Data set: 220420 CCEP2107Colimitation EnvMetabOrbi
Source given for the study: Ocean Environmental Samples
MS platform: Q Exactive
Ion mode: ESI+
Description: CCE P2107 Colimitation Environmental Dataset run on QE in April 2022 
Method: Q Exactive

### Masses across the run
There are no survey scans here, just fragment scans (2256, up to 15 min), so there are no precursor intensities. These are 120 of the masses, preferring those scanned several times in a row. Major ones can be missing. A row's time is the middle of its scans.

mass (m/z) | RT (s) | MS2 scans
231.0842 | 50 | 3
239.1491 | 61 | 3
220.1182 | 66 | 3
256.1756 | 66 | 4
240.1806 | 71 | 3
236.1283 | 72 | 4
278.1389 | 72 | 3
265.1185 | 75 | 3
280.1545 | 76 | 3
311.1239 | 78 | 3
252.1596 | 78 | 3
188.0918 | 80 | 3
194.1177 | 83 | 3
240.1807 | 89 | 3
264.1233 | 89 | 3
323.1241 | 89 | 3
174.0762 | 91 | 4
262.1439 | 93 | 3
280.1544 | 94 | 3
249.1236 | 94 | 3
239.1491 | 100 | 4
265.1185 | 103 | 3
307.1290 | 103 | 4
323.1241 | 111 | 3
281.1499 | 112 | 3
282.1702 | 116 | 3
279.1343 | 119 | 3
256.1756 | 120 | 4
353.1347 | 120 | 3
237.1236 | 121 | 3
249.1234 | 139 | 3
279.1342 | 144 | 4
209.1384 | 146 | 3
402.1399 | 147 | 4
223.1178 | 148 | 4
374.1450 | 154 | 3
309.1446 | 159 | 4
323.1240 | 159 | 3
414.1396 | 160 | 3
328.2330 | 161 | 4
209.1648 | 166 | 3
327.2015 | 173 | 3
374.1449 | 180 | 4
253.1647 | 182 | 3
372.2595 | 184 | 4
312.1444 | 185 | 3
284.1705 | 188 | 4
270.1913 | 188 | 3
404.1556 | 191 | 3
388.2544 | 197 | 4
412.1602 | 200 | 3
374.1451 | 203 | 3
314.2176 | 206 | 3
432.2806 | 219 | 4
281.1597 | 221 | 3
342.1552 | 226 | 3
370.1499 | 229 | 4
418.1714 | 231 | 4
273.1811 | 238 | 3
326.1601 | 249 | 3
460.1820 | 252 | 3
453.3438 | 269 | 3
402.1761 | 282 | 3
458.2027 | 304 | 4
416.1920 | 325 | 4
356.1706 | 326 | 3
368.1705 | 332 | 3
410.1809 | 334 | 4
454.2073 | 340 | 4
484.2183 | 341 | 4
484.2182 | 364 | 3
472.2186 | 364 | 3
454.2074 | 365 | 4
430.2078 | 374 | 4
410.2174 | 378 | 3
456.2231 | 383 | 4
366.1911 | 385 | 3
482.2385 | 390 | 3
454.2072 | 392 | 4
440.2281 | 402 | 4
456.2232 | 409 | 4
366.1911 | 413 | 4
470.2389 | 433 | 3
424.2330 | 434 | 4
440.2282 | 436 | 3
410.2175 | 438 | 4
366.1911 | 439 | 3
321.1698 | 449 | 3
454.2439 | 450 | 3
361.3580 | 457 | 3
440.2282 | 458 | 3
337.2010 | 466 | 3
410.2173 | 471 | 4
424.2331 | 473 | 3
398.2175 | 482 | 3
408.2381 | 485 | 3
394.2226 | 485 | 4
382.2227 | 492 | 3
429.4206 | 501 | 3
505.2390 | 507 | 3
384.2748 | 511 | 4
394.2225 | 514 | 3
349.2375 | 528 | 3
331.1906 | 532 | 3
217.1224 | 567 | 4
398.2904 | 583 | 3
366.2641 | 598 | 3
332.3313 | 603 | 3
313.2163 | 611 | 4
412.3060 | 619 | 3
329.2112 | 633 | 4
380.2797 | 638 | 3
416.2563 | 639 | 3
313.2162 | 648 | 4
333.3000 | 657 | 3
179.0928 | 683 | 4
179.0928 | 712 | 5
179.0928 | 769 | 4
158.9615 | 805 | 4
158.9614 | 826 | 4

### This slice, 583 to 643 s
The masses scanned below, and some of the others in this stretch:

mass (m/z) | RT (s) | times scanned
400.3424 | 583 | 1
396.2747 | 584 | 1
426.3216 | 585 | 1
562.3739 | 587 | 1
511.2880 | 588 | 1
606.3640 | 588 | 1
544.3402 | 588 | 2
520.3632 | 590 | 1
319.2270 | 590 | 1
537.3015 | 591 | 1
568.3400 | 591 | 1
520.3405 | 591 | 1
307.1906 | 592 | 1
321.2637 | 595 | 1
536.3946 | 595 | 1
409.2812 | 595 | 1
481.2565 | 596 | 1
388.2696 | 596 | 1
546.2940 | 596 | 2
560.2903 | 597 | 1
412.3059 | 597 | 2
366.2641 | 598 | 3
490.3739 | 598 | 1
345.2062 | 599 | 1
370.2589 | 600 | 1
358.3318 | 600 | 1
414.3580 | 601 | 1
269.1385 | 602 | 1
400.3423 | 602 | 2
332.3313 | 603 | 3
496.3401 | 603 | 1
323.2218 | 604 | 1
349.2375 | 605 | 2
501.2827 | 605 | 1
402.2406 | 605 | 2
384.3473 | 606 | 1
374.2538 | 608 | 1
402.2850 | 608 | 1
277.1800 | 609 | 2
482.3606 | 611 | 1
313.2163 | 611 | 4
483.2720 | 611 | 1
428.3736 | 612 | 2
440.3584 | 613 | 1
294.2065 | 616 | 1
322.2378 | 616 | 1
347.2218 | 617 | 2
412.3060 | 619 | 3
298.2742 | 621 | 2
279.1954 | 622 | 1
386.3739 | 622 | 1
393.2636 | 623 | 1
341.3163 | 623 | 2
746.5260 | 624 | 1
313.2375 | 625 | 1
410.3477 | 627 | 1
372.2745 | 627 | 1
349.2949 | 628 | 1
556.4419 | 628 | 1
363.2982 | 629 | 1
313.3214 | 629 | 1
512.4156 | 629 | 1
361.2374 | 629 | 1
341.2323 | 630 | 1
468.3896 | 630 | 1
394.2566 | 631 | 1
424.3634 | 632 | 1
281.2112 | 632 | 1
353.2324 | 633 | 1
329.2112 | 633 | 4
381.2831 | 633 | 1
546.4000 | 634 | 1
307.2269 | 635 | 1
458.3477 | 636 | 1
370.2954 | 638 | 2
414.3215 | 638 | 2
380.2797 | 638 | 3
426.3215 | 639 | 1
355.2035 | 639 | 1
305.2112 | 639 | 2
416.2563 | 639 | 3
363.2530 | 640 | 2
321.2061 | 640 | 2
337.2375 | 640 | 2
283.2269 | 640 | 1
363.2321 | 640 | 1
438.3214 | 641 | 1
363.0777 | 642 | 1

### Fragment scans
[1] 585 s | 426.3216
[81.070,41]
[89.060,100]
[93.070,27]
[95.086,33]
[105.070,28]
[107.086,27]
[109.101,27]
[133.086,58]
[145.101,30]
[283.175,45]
Tentative composition C24H44NO5+. Confidence 0.85.
Peaks: 81.070: C6H9+ | 93.070: C7H9+ | 95.086: C7H11+ | 105.070: C8H9+ | 107.086: C8H11+ | 109.101: C8H13+ | 145.101: C11H13+

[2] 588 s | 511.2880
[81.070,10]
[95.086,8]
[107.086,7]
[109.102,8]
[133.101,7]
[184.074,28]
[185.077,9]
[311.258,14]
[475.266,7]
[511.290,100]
Precursor loses 2 H2O to 475.266. By mass alone: 133.101 C10H13+, 109.102 C8H13+, 107.086 C8H11+, 95.086 C7H11+, 81.070 C6H9+. No formula scored well. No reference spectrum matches.

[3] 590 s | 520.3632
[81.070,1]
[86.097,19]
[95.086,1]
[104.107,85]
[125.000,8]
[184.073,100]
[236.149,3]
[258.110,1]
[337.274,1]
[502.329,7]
Ranked ion formulas (unconfirmed): C30H50NO6+ 0.80. Assuming C30H50NO6+: assigned product ions: 104.107 C5H14NO+, 86.097 C5H12N+. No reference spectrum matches.

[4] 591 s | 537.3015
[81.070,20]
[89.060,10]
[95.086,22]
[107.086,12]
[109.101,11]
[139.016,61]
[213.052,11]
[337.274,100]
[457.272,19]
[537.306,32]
By mass alone: 109.101 C8H13+, 107.086 C8H11+, 95.086 C7H11+, 89.060 C4H9O2+, 81.070 C6H9+. Ranked ion formulas (unconfirmed): C26H50O7PS+ 0.09. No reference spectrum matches.

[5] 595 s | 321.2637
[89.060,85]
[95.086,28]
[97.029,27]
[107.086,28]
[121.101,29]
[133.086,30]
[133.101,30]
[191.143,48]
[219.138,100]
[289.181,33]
Ion C17H37O5+, likely [M+H]+ of C17H36O5; structure open. Confidence 0.91. Class: Organooxygen compounds. This scan alone may not settle the call.
Peaks: 95.086: C7H11+ | 97.029: C5H5O2+ | 107.086: C8H11+ | 121.101: C9H13+ | 133.101: C10H13+

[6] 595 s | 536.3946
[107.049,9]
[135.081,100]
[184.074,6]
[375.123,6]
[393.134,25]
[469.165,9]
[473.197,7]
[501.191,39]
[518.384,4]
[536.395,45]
Tentative composition C31H54NO6+. This scan alone may not settle the call. Confidence 0.87.
Peaks: 107.049: C7H7O+ | 135.081: C9H11O+ | 518.384: C31H52NO5+ loss of H2O | 536.395: C31H54NO6+ (precursor)

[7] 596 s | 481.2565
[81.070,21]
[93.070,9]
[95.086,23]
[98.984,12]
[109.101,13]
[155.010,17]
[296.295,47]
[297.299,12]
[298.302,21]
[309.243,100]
Probably LPG 16:2, C22H41O9P, as [M+H]+. Confidence 0.88.
Peaks: 81.070: C6H9+ | 93.070: C7H9+ | 95.086: C7H11+ | 98.984: H4O4P+ | 109.101: C8H13+ | 155.010: C3H8O5P+ | 309.243: C19H33O3+ loss of C3H9O6P

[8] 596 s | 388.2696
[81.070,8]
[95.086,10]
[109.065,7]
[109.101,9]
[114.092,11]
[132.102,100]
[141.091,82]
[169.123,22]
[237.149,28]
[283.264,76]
Tentative composition C20H38NO6+. Confidence 0.72.
Peaks: 81.070: C6H9+ | 95.086: C7H11+ | 109.065: C7H9O+ | 109.101: C8H13+ | 141.091: C8H13O2+ | 169.123: C10H17O2+ | 283.264: C18H35O2+ loss of C2H3NO4

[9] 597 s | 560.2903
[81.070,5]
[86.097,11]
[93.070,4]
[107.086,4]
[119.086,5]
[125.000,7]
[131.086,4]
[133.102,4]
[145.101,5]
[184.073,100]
By mass alone: 86.097 C5H12N+. No formula scored well. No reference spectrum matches.

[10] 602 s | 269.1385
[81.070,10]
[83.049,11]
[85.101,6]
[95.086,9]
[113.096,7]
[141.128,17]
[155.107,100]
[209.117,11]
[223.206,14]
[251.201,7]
Ion C14H21O5+, likely [M+H]+ of C14H20O5; structure open. Confidence 0.87.
Peaks: 81.070: C6H9+ loss of C8H12O5 | 83.049: C5H7O+ loss of C9H14O4 | 85.101: C6H13+ loss of C8H8O5 | 95.086: C7H11+ loss of C7H10O5 | 113.096: C7H13O+ loss of C7H8O4 | 141.128: C9H17O+ loss of C5H4O4 | 155.107: C9H15O2+ loss of C5H6O3 | 209.117: C12H17O3+ loss of C2H4O2

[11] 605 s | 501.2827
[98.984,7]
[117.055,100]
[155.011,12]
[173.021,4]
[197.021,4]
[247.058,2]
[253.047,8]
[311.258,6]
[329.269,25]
Tentatively the lipid LPG 16:0;O (C22H45O10P, [M+H]+). Confidence 0.63.
Peaks: 98.984: H4O4P+ | 117.055: C5H9O3+ | 155.011: C3H8O5P+ | 173.021: C3H10O6P+ | 253.047: C8H14O7P+ | 311.258: C19H35O3+ | 329.269: C19H37O4+ loss of C3H9O6P

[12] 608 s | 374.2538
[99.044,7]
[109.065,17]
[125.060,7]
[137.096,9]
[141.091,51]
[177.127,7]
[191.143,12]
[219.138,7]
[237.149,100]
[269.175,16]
Ion C19H36NO6+, likely [M+NH4]+ of C19H32O6; structure open. Much of the strong signal is not assigned to this ion.

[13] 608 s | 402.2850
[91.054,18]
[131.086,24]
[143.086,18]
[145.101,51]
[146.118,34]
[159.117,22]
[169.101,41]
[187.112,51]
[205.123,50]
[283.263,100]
Tentative composition C21H40NO6+. Confidence 0.84.
Peaks: 91.054: C7H7+ | 131.086: C10H11+ | 143.086: C11H11+ | 145.101: C11H13+ | 159.117: C12H15+ | 169.101: C13H13+ | 187.112: C13H15O+ | 205.123: C13H17O2+ | 283.263: C18H35O2+ loss of C3H5NO4

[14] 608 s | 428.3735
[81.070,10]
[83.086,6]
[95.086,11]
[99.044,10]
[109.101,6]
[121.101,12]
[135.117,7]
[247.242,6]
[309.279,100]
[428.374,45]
Ion C25H50NO4+, likely [M]+ of C25H50NO4; structure open. Confidence 0.86.
Peaks: 81.070: C6H9+ | 83.086: C6H11+ | 95.086: C7H11+ | 99.044: C5H7O2+ | 109.101: C8H13+ | 121.101: C9H13+ | 135.117: C10H15+ | 309.279: C20H37O2+ loss of C5H13NO2 | 428.374: C25H50NO4+ (precursor)

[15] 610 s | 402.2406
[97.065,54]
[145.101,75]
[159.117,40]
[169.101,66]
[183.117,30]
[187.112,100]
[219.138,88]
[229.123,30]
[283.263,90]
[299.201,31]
Tentative composition C21H37ClNO4+. Confidence 0.66.
Peaks: 97.065: C6H9O+ | 145.101: C11H13+ | 159.117: C12H15+ | 169.101: C13H13+ | 183.117: C14H15+ | 187.112: C13H15O+ | 219.138: C14H19O2+ | 283.263: C18H35O2+ loss of C3H2ClNO2

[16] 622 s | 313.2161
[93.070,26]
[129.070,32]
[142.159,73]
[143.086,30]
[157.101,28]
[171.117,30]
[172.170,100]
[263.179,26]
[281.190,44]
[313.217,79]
Composition C21H29O2+; not identified further. Confidence 1.00.
Peaks: 93.070: C7H9+ | 129.070: C10H9+ loss of C11H20O2 | 143.086: C11H11+ loss of C10H18O2 | 157.101: C12H13+ loss of C9H16O2 | 171.117: C13H15+ loss of C8H14O2 | 263.179: C20H23+ | 281.190: C20H25O+ loss of CH4O | 313.217: C21H29O2+ (precursor)

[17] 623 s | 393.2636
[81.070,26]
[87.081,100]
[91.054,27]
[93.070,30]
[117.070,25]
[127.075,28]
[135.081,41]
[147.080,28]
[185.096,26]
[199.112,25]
Ion C23H37O5+, likely [M+H]+ of C23H36O5; structure open. Confidence 0.87.
Peaks: 81.070: C6H9+ | 87.081: C5H11O+ | 91.054: C7H7+ | 93.070: C7H9+ | 117.070: C9H9+ | 127.075: C7H11O2+ | 135.081: C9H11O+ | 147.080: C10H11O+ | 185.096: C13H13O+ | 199.112: C14H15O+

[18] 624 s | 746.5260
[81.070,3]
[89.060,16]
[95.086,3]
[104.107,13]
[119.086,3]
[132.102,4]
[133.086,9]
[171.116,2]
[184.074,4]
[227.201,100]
Ion C36H76NO14+, likely [M+NH4]+ of C36H72O14; structure open. Confidence 0.79.
Peaks: 89.060: C4H9O2+ | 133.086: C6H13O3+ | 227.201: C14H27O2+
Candidates for C36H72O14 [M+NH4]+, with the chance of each: CCCCCCCCCCCC(=O)OCCOCCOCCOCCOCCOCCOCCOCCOCCOCCOCCOCCO 0.48 | other 0.52

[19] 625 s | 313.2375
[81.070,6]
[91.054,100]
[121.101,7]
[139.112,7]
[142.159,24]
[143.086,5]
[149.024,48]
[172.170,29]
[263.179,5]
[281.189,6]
Composition C18H33O4+; not identified further.

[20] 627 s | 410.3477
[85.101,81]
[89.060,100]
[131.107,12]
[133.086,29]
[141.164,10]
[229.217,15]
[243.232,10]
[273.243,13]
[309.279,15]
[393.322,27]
Tentatively 2-[2-[2-[2-(2-undecoxyethoxy)ethoxy]ethoxy]ethoxy]ethanol, CCCCCCCCCCCOCCOCCOCCOCCOCCO or a related isomer (C21H44O6, [M+NH4]+). Confidence 0.51. Class: Organooxygen compounds.
Peaks: 85.101: C6H13+ | 131.107: C7H15O2+ | 141.164: C10H21+ | 309.279: C20H37O2+ | 393.322: C21H45O6+ loss of NH3

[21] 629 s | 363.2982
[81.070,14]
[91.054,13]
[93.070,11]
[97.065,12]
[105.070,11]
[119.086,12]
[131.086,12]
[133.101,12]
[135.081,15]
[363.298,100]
Ion C20H40N2NaO2+, likely [M+Na]+ of C20H40N2O2; structure open. This ion alone may not settle the call. Confidence 0.86.
Peaks: 81.070: C6H9+ | 91.054: C7H7+ | 93.070: C7H9+ | 97.065: C6H9O+ | 105.070: C8H9+ | 119.086: C9H11+ | 131.086: C10H11+ | 133.101: C10H13+ | 135.081: C9H11O+ | 363.298: C20H40N2NaO2+ (precursor)

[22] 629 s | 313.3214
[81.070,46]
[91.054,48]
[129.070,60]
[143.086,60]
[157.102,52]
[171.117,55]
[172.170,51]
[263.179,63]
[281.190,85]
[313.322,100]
Ion C19H41N2O+, likely [M+H]+ of C19H40N2O; structure open.

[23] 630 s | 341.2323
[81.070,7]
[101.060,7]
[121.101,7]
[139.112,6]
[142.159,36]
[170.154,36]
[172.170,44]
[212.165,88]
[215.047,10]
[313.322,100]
Tentative composition C19H33O5+. This scan alone may not settle the call. Much of the strong signal is not assigned to this ion.

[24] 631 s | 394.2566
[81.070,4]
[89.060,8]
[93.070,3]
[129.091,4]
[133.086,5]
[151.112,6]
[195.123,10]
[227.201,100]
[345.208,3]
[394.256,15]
Tentative composition C20H37NNaO5+. This ion alone may not settle the call. Confidence 0.77.
Peaks: 151.112: C10H15O+ | 195.123: C8H19O5+ loss of C12H18NNa | 227.201: C14H27O2+ loss of C6H10NNaO3 | 394.256: C20H37NNaO5+ (precursor)

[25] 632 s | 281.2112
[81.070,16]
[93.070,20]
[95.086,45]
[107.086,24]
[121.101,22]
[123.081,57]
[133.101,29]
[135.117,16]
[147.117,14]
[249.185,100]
Tentatively the lipid FA 16:3;O methyl ester (C17H28O3, [M+H]+). Confidence 0.70.
Peaks: 81.070: C6H9+ | 93.070: C7H9+ loss of C10H20O3 | 95.086: C7H11+ loss of C10H18O3 | 107.086: C8H11+ loss of C9H18O3 | 121.101: C9H13+ loss of C8H16O3 | 123.081: C8H11O+ loss of C9H18O2 | 133.101: C10H13+ loss of C7H16O3 | 135.117: C10H15+ loss of C7H14O3 | 147.117: C11H15+ loss of C6H14O3 | 249.185: C16H25O2+ loss of CH4O

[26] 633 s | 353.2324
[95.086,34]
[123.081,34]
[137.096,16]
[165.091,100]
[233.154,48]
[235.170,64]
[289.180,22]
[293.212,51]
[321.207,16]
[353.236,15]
Composition C20H33O5+; not identified further. Confidence 1.00.
Peaks: 95.086: C7H11+ | 123.081: C8H11O+ | 137.096: C9H13O+ | 165.091: C10H13O2+ loss of C10H20O3 | 233.154: C15H21O2+ loss of C5H12O3 | 235.170: C15H23O2+ loss of C5H10O3 | 289.180: C18H25O3+ | 293.212: C18H29O3+ loss of C2H4O2 | 321.207: C19H29O4+ loss of CH4O | 353.236: C20H33O5+ (precursor)

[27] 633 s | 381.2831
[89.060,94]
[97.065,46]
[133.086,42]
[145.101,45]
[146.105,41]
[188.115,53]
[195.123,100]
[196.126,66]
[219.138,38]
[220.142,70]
Ion C22H38NO4+, likely [M+NH4]+ of C22H34O4; structure open. The selected precursor is its M+1 isotope peak. Confidence 0.82.

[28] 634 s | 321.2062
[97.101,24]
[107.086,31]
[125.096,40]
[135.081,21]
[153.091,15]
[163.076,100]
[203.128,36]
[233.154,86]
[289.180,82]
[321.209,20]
Composition C19H29O4+; not identified further. Confidence 1.00.
Peaks: 97.101: C7H13+ | 107.086: C8H11+ | 125.096: C8H13O+ loss of C11H16O3 | 135.081: C9H11O+ loss of C10H18O3 | 153.091: C9H13O2+ loss of C10H16O2 | 163.076: C10H11O2+ loss of C9H18O2 | 203.128: C10H19O4+ loss of C9H10 | 233.154: C15H21O2+ loss of C4H8O2 | 289.180: C18H25O3+ loss of CH4O | 321.209: C19H29O4+ (precursor)

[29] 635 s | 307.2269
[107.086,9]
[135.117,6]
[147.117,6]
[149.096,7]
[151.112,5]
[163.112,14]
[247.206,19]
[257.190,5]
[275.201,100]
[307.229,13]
Ion C19H31O3+, likely [M+H]+ of C19H30O3; structure open. Confidence 0.92.
Peaks: 107.086: C8H11+ | 135.117: C10H15+ loss of C9H16O3 | 147.117: C11H15+ loss of C8H16O3 | 149.096: C10H13O+ loss of C9H18O2 | 151.112: C10H15O+ loss of C9H16O2 | 163.112: C11H15O+ loss of C8H16O2 | 247.206: C17H27O+ loss of C2H4O2 | 257.190: C18H25O+ | 275.201: C18H27O2+ loss of CH4O | 307.229: C19H31O3+ (precursor)

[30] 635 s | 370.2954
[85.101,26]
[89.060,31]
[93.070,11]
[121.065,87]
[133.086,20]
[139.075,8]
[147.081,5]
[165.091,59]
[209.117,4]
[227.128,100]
Ion C21H40NO4+, likely [M+NH4]+ of C21H36O4; structure open. Confidence 0.99.
Peaks: 85.101: C6H13+ | 93.070: C7H9+ | 121.065: C8H9O+ | 139.075: C8H11O2+ | 147.081: C10H11O+ | 165.091: C10H13O2+ | 227.128: C12H19O4+ loss of C9H21N
Candidates for C21H36O4 [M+NH4]+, with the chance of each: CCCCCCC(C)(C)c1ccc(OCCOCCOCCO)cc1 0.29 | other 0.71

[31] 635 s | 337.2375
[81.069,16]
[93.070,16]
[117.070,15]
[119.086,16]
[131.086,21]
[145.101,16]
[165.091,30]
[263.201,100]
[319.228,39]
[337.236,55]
Composition C20H33O4+; not identified further. Confidence 1.00.
Peaks: 81.069: C6H9+ | 93.070: C7H9+ | 117.070: C9H9+ | 119.086: C9H11+ | 131.086: C10H11+ | 145.101: C11H13+ loss of C9H20O4 | 165.091: C10H13O2+ loss of C10H20O2 | 263.201: C17H27O2+ loss of C3H6O2 | 319.228: C20H31O3+ loss of H2O | 337.236: C20H33O4+ (precursor)

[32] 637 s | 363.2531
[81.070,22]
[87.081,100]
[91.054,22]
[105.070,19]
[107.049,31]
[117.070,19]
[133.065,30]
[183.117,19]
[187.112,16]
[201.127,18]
Composition C22H35O4+; not identified further. Confidence 1.00.
Peaks: 81.070: C6H9+ | 87.081: C5H11O+ | 91.054: C7H7+ | 105.070: C8H9+ | 107.049: C7H7O+ | 117.070: C9H9+ | 133.065: C9H9O+ | 183.117: C14H15+ | 187.112: C13H15O+ loss of C9H20O3 | 201.127: C14H17O+ loss of C8H18O3

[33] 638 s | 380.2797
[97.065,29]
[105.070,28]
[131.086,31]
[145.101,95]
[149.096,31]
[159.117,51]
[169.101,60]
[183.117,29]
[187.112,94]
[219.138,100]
Composition C22H38NO4+; not identified further. Confidence 0.99.
Peaks: 97.065: C6H9O+ | 105.070: C8H9+ | 131.086: C10H11+ | 145.101: C11H13+ | 149.096: C10H13O+ | 159.117: C12H15+ | 169.101: C13H13+ | 183.117: C14H15+ | 187.112: C13H15O+ | 219.138: C14H19O2+ loss of C8H19NO2

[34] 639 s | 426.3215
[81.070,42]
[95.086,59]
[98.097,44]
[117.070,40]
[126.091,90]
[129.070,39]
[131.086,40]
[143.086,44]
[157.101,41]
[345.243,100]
Composition C24H44NO5+; not identified further. Confidence 0.99.
Peaks: 81.070: C6H9+ | 95.086: C7H11+ | 117.070: C9H9+ | 129.070: C10H9+ | 131.086: C10H11+ | 143.086: C11H11+ | 157.101: C12H13+ | 345.243: C22H33O3+

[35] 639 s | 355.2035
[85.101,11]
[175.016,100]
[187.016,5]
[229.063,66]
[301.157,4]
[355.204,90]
Ion C19H32O4P+, likely [M+H]+ of C19H31O4P; structure open. Confidence 0.93. Class: Organic phosphoric acids and derivatives.
Peaks: 85.101: C6H13+ | 175.016: C6H8O4P+ loss of C13H24 | 187.016: C7H8O4P+ loss of C12H24 | 229.063: C10H14O4P+ loss of C9H18 | 301.157: C15H26O4P+ loss of C4H6 | 355.204: C19H32O4P+ (precursor)

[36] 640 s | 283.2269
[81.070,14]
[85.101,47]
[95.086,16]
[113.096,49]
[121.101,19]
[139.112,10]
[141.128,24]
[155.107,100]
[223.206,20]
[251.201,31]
Composition C17H31O3+; not identified further. Confidence 1.00.
Peaks: 81.070: C6H9+ | 85.101: C6H13+ loss of C11H18O3 | 95.086: C7H11+ loss of C10H20O3 | 113.096: C7H13O+ loss of C10H18O2 | 121.101: C9H13+ loss of C8H18O3 | 139.112: C9H15O+ loss of C8H16O2 | 141.128: C9H17O+ loss of C8H14O2 | 155.107: C9H15O2+ loss of C8H16O | 223.206: C15H27O+ loss of C2H4O2 | 251.201: C16H27O2+ loss of CH4O

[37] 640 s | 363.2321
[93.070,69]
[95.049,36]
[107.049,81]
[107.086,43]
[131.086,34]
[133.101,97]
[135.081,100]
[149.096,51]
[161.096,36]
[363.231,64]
Ion C22H32FO3+; neutral C22H31FO3, RDBE 7; structure open.
Peaks: 93.070: C7H9+ | 95.049: C6H7O+ | 107.049: C7H7O+ | 107.086: C8H11+ | 131.086: C10H11+ | 133.101: C10H13+ | 135.081: C9H11O+ | 149.096: C10H13O+ | 161.096: C11H13O+ | 363.231: C22H32FO3+ (precursor)

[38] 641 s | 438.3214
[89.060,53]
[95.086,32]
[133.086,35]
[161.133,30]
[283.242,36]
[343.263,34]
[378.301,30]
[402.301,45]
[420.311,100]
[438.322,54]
Composition C25H44NO5+; not identified further. Confidence 0.99.
Peaks: 95.086: C7H11+ | 161.133: C12H17+ | 343.263: C23H35O2+ | 378.301: C23H40NO3+ loss of C2H4O2 | 402.301: C25H40NO3+ loss of 2 H2O | 420.311: C25H42NO4+ loss of H2O | 438.322: C25H44NO5+ (precursor)

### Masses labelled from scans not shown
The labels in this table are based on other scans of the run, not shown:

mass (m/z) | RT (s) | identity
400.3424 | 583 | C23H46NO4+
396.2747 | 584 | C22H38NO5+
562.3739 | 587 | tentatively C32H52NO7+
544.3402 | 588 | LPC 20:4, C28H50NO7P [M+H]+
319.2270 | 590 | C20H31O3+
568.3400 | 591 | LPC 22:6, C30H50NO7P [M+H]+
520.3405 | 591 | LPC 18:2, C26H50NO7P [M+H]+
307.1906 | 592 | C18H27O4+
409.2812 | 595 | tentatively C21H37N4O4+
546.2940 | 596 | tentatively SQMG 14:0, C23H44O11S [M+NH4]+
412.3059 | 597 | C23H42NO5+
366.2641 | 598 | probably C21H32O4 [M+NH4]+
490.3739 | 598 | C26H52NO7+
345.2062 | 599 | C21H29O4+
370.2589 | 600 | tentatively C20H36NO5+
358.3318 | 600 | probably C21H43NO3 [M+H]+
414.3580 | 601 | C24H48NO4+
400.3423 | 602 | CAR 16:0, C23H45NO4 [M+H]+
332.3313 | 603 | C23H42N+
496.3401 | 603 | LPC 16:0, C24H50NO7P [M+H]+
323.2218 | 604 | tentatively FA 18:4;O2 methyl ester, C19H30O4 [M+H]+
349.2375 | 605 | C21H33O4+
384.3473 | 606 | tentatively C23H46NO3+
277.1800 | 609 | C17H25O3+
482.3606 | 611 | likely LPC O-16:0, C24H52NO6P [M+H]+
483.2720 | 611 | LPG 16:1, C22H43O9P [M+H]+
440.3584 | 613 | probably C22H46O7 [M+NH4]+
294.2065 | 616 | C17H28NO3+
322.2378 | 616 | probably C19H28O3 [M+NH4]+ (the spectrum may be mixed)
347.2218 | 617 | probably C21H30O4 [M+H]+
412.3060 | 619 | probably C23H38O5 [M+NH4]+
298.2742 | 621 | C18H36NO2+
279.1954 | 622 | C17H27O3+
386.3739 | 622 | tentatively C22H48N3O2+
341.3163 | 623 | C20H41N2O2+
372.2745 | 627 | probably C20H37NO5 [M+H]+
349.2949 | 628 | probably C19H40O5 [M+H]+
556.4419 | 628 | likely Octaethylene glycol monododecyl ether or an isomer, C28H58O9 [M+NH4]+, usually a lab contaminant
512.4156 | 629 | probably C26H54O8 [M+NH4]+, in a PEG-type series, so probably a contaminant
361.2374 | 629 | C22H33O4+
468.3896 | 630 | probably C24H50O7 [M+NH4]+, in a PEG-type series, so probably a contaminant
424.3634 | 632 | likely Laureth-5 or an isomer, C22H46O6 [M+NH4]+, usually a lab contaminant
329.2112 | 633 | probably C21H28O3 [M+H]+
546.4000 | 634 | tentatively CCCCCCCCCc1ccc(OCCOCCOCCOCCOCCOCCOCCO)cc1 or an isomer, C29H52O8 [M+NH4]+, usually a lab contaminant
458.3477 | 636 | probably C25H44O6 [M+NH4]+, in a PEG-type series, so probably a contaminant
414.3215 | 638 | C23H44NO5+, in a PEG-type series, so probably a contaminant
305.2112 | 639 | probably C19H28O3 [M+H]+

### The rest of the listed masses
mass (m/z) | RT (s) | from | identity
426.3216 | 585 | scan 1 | tentatively C24H44NO5+
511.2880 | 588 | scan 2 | unknown
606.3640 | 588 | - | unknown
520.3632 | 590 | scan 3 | unknown
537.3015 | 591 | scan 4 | unknown
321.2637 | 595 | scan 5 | probably C17H36O5 [M+H]+
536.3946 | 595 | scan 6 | tentatively C31H54NO6+
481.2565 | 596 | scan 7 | likely LPG 16:2, C22H41O9P [M+H]+
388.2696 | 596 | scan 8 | tentatively C20H38NO6+
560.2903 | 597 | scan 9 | unknown
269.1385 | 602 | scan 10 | probably C14H20O5 [M+H]+
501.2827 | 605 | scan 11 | tentatively LPG 16:0;O, C22H45O10P [M+H]+
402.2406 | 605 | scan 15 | tentatively C21H37ClNO4+
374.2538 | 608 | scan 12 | probably C19H32O6 [M+NH4]+ (the spectrum may be mixed)
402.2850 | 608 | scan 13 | tentatively C21H40NO6+
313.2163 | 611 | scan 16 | C21H29O2+
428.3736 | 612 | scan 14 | probably C25H50NO4 [M]+
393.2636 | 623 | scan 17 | probably C23H36O5 [M+H]+
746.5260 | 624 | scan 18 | probably C36H72O14 [M+NH4]+
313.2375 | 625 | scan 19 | probably C18H33O4+
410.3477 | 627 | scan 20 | tentatively 2-[2-[2-[2-(2-undecoxyethoxy)ethoxy]ethoxy]ethoxy]ethanol or an isomer, C21H44O6 [M+NH4]+, usually a lab contaminant
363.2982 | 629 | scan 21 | probably C20H40N2O2 [M+Na]+
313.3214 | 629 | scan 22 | probably C19H40N2O [M+H]+
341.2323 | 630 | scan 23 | tentatively C19H33O5+ (the spectrum may be mixed)
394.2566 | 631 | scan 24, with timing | probably [M+Na]+ of the molecule that gives 372.2745 (C20H37NO5)
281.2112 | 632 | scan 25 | tentatively FA 16:3;O methyl ester, C17H28O3 [M+H]+
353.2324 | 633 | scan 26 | C20H33O5+
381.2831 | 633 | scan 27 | perhaps an isotope peak of C22H38NO4+
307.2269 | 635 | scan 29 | probably C19H30O3 [M+H]+
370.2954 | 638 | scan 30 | probably C21H36O4 [M+NH4]+, in a PEG-type series, so probably a contaminant
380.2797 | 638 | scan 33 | C22H38NO4+
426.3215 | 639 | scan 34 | C24H44NO5+
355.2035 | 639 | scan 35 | probably C19H31O4P [M+H]+
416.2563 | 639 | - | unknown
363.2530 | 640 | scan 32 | C22H35O4+
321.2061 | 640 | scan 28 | C19H29O4+
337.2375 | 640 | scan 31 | C20H33O4+
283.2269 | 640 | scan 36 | C17H31O3+
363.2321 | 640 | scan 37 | C22H32FO3+
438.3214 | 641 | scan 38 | C25H44NO5+
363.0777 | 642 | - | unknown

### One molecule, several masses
- At 627 s, 2 masses probably come from one molecule, C20H37NO5: 372.2745 [M+H]+ and 394.2566 [M+Na]+.